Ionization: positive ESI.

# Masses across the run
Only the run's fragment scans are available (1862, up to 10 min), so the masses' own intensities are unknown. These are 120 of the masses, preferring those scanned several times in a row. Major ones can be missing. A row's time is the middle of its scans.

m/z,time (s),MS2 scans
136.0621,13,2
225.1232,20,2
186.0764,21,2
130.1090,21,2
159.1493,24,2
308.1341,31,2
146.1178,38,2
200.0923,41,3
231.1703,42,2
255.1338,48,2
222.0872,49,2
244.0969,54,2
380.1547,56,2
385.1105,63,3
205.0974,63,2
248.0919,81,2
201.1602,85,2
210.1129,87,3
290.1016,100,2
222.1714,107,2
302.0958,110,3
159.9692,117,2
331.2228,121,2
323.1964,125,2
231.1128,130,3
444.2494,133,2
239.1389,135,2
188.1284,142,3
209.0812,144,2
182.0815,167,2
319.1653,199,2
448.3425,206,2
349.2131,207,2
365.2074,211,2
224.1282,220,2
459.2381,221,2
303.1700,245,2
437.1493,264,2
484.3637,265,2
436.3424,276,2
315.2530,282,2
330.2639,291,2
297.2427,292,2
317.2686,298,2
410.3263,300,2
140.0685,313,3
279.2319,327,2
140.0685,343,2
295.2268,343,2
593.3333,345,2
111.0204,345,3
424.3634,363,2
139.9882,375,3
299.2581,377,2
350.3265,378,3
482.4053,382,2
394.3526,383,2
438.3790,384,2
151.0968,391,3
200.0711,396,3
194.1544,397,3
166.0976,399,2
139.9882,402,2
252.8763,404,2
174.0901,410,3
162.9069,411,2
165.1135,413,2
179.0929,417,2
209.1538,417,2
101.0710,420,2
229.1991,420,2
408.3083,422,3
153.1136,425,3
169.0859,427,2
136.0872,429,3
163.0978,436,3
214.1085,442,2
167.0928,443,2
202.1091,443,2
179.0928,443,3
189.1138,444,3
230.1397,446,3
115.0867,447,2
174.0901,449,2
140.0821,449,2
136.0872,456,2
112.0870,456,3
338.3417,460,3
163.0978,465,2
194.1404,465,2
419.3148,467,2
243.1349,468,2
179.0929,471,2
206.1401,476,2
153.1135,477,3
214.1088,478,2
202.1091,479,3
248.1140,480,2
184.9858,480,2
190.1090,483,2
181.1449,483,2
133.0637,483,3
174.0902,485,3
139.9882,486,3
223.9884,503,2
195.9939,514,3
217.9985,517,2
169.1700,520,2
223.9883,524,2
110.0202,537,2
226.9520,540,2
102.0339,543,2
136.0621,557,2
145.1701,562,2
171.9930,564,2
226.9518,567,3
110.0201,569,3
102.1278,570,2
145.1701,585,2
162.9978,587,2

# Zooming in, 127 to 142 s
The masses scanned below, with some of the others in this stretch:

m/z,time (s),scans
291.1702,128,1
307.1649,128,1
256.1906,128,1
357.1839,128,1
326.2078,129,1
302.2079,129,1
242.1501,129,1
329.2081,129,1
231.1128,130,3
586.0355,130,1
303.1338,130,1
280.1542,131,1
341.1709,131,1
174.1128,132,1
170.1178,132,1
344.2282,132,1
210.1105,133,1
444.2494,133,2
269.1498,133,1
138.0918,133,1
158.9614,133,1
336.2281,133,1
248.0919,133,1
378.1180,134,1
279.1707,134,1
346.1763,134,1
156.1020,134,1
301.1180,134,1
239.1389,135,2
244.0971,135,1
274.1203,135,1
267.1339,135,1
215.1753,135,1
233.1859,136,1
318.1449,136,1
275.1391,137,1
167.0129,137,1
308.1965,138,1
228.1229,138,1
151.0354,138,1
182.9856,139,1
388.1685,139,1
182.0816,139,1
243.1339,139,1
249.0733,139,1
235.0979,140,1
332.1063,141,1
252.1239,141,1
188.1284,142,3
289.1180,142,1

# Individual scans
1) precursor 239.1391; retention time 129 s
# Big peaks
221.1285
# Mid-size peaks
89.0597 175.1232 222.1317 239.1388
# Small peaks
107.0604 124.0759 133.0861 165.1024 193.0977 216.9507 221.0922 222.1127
Likely formula C12H18N2O3 ([M+H]+, ion C12H19N2O3+). (p = 0.94)

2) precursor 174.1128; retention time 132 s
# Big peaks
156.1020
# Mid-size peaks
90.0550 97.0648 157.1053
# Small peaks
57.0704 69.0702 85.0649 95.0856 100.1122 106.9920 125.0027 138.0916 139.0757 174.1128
Peaks explained: 156.1020 C8H14NO2+, 97.0648 C6H9O+, 95.0856 C7H11+, 90.0550 C3H8NO2+. Likely formula C8H15NO3 ([M+H]+, ion C8H16NO3+). (p = 0.78).
Ranked candidates for C8H15NO3 [M+H]+: 10% 8-amino-3-oxooctanoic acid, NCCCCCC(=O)CC(=O)O; 90% other

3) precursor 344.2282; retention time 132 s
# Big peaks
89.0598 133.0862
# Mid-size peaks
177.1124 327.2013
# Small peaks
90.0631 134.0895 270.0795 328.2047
Assigned product ions: 133.0862 C6H13O3+, 89.0598 C4H9O2+. heptaethylene glycol, OCCOCCOCCOCCOCCOCCOCCO; C14H30O8, [M+NH4]+. No standard was run. (p = 0.95). Likely class: Organooxygen compounds.
Ranked candidates for C14H30O8 [M+NH4]+: 95% heptaethylene glycol, OCCOCCOCCOCCOCCOCCOCCO; 5% other

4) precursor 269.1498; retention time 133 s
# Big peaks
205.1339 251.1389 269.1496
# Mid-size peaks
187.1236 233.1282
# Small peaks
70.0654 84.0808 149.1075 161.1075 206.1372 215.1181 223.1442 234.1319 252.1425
Likely formula C13H20N2O4 ([M+H]+, ion C13H21N2O4+). (p = 0.74)

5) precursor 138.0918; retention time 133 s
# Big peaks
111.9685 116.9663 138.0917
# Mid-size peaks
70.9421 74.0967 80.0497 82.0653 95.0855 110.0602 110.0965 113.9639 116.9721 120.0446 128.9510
Mass differences fit CO to 110.0965, C2H4 to 110.0602, HNCO to 95.0855. Ion formula probably C8H12NO+. This scan alone may not settle the call.

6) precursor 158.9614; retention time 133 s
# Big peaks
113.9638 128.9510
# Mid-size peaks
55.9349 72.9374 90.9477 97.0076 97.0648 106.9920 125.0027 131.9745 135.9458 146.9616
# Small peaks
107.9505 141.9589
Likely salt cluster ion. (p = 0.80)

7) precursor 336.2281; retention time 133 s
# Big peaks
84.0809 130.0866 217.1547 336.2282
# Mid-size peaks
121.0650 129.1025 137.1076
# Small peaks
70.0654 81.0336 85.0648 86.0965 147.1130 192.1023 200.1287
Likely formula C18H29N3O3 ([M+H]+, ion C18H30N3O3+). This scan alone may not settle the call. (p = 0.84).
Ranked candidates for C18H29N3O3 [M+H]+: 16% CC(=O)NCCCCNCCCNC(=O)CCc1ccc(O)cc1 (in silico); 84% other

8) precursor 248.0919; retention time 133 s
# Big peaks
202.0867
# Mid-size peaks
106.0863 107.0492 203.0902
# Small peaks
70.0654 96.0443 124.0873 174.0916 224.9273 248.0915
Ion formula probably C13H14NO4+. (p = 0.70)

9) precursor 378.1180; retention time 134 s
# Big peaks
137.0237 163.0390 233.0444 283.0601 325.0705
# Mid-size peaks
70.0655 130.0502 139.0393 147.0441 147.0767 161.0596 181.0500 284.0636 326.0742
Assigned product ions: 325.0705 C18H13O6+, 283.0601 C16H11O5+, 163.0390 C9H7O3+. The ion is C18H20NO8+. (p = 0.99)

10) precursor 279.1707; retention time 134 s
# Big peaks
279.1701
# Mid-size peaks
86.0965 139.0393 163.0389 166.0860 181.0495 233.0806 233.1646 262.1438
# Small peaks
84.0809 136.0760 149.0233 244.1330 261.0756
Ion formula probably C15H23N2O3+. (p = 0.81)

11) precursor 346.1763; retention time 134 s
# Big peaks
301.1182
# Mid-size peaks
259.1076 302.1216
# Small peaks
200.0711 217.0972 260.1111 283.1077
Mass differences fit C2H7N to 301.1182. Assigned product ions: 301.1182 C16H17N2O4+, 259.1076 C14H15N2O3+. Ion formula probably C18H24N3O4+. (p = 0.79)

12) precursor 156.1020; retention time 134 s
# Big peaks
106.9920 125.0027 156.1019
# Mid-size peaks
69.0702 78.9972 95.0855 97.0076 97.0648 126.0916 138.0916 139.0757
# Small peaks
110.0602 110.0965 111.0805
Appears at about the same time as scan 2, and the two masses fit one molecule, C8H15NO3, as [M+H]+ there and [M+H-H2O]+ here. That would make the ion C8H14NO2+.

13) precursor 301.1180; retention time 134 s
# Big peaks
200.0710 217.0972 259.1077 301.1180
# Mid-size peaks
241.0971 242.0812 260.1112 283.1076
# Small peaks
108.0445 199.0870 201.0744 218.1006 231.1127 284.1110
The ion is C16H17N2O4+. (p = 1.00) Likely class: Benzene and substituted derivatives.

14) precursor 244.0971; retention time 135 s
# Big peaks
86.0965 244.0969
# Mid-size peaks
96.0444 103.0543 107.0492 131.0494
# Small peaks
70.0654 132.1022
Ion formula probably C14H14NO3+.

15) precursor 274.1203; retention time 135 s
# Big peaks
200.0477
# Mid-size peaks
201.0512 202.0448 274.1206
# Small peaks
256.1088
Ion formula probably C13H21ClNO3+. (p = 0.65).
Ranked candidates for C13H20ClNO3 [M+H]+: 9% CC(C)(C)NCC(O)c1cc(Cl)c(O)c(CO)c1; 3% CC(C)(C)NCC(O)c1ccc(O)c(CO)c1Cl; 88% other

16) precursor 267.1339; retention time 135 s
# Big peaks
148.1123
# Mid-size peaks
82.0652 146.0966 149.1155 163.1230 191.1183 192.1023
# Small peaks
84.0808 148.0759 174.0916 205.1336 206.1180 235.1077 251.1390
Fragment formulas: 192.1023 C11H14NO2+, 163.1230 C10H15N2+, 148.1123 C10H14N+, 146.0966 C10H12N+. Ion formula probably C13H19N2O4+. (p = 0.66)

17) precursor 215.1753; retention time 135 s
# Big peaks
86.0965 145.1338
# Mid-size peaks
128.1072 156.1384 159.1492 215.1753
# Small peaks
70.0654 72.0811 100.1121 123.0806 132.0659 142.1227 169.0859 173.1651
Peaks explained: 156.1384 C9H18NO+, 145.1338 C7H17N2O+, 128.1072 C7H14NO+, 86.0965 C5H12N+. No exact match. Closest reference: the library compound, CCC(=O)NCCCCCNC(C)=O ([M+H]+ 201.1598), shifted by +14.0157 (+CH2). So [M+H]+ of C11H22N2O2. Reads as one more CH2 (methylated form or homolog). The scaffold is a hypothesis.

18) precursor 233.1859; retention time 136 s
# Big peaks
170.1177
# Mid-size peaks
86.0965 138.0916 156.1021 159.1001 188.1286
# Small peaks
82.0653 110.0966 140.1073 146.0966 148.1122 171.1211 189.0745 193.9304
Mass differences fit C2H7N to 188.1286. Likely formula C11H21NO3 ([M+NH4]+, ion C11H25N2O3+). (p = 0.78)

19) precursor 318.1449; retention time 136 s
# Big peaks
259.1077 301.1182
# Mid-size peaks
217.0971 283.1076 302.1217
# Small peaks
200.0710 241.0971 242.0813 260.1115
Fragment formulas: 301.1182 C16H17N2O4+, 259.1077 C14H15N2O3+. Likely formula C16H16N2O4 ([M+NH4]+, ion C16H20N3O4+). (p = 0.99). Likely class: Benzene and substituted derivatives.
Ranked candidates for C16H16N2O4 [M+NH4]+: 25% CC(=O)Nc1ccc(O)c(-c2cc(NC(C)=O)ccc2O)c1; 15% CC(=O)Nc1cc(-c2ccc(O)c(NC(C)=O)c2)ccc1O; 60% other

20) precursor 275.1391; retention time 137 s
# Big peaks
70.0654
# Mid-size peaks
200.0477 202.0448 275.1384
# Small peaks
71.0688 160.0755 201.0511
Likely formula C15H18N2O3 ([M+H]+, ion C15H19N2O3+). (p = 0.90). Likely class: Carboxylic acids and derivatives.
Ranked candidates for C15H18N2O3 [M+H]+: 32% O=C(O)C1Cc2ccccc2CN1C(=O)C1CCCN1; 5% O=C(NC1(C(=O)O)Cc2ccccc2C1)C1CCCN1 (in silico); 4% O=C(O)C1c2ccccc2CCN1C(=O)C1CCCN1; 59% other

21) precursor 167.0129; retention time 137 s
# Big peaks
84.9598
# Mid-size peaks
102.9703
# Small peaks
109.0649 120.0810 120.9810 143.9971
Likely inorganic or metal-containing ion. (p = 0.80)

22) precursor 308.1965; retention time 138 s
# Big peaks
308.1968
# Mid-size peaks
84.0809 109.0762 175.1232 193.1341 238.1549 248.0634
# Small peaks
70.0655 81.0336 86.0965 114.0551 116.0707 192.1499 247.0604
Assigned ions: 238.1549 C12H20N3O2+, 193.1341 C11H17N2O+, 109.0762 C6H9N2+. The ion is C16H26N3O3+. (p = 0.99)

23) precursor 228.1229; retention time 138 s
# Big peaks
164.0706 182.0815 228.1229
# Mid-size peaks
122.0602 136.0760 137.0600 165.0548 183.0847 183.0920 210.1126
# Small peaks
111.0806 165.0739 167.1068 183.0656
The ion is C11H18NO4+. (p = 1.00)

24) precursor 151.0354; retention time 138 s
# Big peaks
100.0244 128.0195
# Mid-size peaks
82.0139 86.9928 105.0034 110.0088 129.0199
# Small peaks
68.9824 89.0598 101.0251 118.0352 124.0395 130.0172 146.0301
Reads as magnesium adduct ion (MgC5H7N2O2+). (p = 0.79)

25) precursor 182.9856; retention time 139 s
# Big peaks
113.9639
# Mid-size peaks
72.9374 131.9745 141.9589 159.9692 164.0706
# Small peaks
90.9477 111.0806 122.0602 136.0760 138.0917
Likely inorganic or metal-containing ion. (p = 0.80)

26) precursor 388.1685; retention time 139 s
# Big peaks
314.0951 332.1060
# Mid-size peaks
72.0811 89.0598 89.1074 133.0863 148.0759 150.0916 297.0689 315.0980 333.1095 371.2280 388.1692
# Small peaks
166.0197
Mass differences fit C4H8 to 332.1060. Fragments with one fitting formula: 150.0916 C9H12NO+, 133.0863 C6H13O3+, 89.1074 C4H13N2+, 89.0598 C4H9O2+, 72.0811 C4H10N+.

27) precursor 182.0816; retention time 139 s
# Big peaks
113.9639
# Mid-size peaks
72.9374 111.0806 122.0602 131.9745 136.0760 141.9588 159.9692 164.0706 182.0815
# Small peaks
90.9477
Mass differences fit H2O to 164.0706, CH2O2 to 136.0760, C2H4O2 to 122.0602. Ion formula probably C9H12NO3+. Much of the strong signal is not assigned to this ion.

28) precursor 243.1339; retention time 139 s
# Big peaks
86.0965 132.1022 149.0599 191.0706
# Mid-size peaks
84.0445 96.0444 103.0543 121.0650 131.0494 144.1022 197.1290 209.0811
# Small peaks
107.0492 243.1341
The ion is C11H19N2O4+. (p = 1.00) Likely class: Carboxylic acids and derivatives.

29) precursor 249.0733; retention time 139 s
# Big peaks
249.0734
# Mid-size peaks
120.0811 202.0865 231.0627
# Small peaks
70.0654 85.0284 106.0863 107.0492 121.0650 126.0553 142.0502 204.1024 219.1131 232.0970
Mass differences fit H2O to 231.0627. Fragments with one fitting formula: 126.0553 C6H8NO2+, 121.0650 C8H9O+, 107.0492 C7H7O+, 106.0863 C4H12NO2+, 70.0654 C4H8N+.

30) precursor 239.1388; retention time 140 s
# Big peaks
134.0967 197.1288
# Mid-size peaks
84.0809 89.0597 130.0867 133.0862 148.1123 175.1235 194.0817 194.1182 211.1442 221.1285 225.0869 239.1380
Mass differences fit CO to 211.1442, C2H2O to 197.1288, C2H7N to 194.0817, CH2O2 + H2O to 175.1235. Likely formula C12H18N2O3 ([M+H]+, ion C12H19N2O3+). (p = 0.80). Likely class: Carboxylic acids and derivatives. This scan alone may not settle the call.
Ranked candidates for C12H18N2O3 [M+H]+: 13% 2-amino-6-(2-formyl-5-methylpyrrol-1-yl)hexanoic acid, Cc1ccc(C=O)n1CCCCC(N)C(=O)O (in silico); 87% other

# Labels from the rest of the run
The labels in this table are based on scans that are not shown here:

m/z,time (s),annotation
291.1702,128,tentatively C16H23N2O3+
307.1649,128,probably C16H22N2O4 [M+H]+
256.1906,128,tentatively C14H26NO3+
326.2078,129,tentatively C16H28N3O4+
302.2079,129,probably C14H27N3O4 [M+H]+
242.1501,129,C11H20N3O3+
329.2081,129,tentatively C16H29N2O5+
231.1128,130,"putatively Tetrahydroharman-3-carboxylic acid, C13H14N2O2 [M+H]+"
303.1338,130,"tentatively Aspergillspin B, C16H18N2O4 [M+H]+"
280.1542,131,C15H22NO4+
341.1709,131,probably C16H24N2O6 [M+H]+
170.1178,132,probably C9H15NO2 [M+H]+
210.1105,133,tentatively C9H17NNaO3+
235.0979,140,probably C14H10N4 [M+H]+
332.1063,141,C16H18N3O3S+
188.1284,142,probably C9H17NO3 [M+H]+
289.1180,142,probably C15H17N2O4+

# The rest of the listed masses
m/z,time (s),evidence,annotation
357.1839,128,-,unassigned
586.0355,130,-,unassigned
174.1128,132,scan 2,probably C8H15NO3 [M+H]+
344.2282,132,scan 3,"heptaethylene glycol, C14H30O8 [M+NH4]+, usually a lab contaminant"
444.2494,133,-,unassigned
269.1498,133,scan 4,probably C13H20N2O4 [M+H]+
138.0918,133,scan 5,tentatively C8H12NO+
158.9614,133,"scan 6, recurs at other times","probably a salt cluster ion (perhaps background, or a peak's tail)"
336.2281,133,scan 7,probably C18H29N3O3 [M+H]+
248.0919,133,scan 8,tentatively C13H14NO4+
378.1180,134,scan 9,C18H20NO8+
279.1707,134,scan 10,tentatively C15H23N2O3+
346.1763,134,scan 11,tentatively C18H24N3O4+
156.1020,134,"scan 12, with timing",probably [M+H-H2O]+ of the molecule that gives 174.1128 (C8H15NO3)
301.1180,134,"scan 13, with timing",probably [M+H]+ of the molecule that gives 318.1449 (C16H16N2O4)
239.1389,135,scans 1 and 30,probably C12H18N2O3 [M+H]+
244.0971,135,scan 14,tentatively C14H14NO3+
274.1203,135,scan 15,tentatively C13H21ClNO3+
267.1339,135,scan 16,tentatively C13H19N2O4+
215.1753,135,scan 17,probably C11H22N2O2 [M+H]+
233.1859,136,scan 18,probably C11H21NO3 [M+NH4]+
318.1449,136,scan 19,probably C16H16N2O4 [M+NH4]+
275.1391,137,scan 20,probably C15H18N2O3 [M+H]+
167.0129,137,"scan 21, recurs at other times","probably an inorganic or metal-containing ion (perhaps background, or a peak's tail)"
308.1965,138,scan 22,C16H26N3O3+
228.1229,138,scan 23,C11H18NO4+
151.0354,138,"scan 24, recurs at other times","probably a magnesium adduct ion (perhaps background, or a peak's tail)"
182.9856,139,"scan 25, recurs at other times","probably an inorganic or metal-containing ion (perhaps background, or a peak's tail)"
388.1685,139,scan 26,unassigned
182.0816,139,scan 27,tentatively C9H12NO3+ (the spectrum may be mixed)
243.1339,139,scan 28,C11H19N2O4+
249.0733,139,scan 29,unassigned
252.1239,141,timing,probably [M+NH4]+ of the molecule that gives 235.0979 (C14H10N4)

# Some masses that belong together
- At 132 s, 2 masses probably come from one molecule, C8H15NO3: 174.1128 [M+H]+ and 156.1020 [M+H-H2O]+.
- At 136 s, 2 masses probably come from one molecule, C16H16N2O4: 318.1449 [M+NH4]+ and 301.1180 [M+H]+.
- At 140 s, 2 masses probably come from one molecule, C14H10N4: 235.0979 [M+H]+ and 252.1239 [M+NH4]+.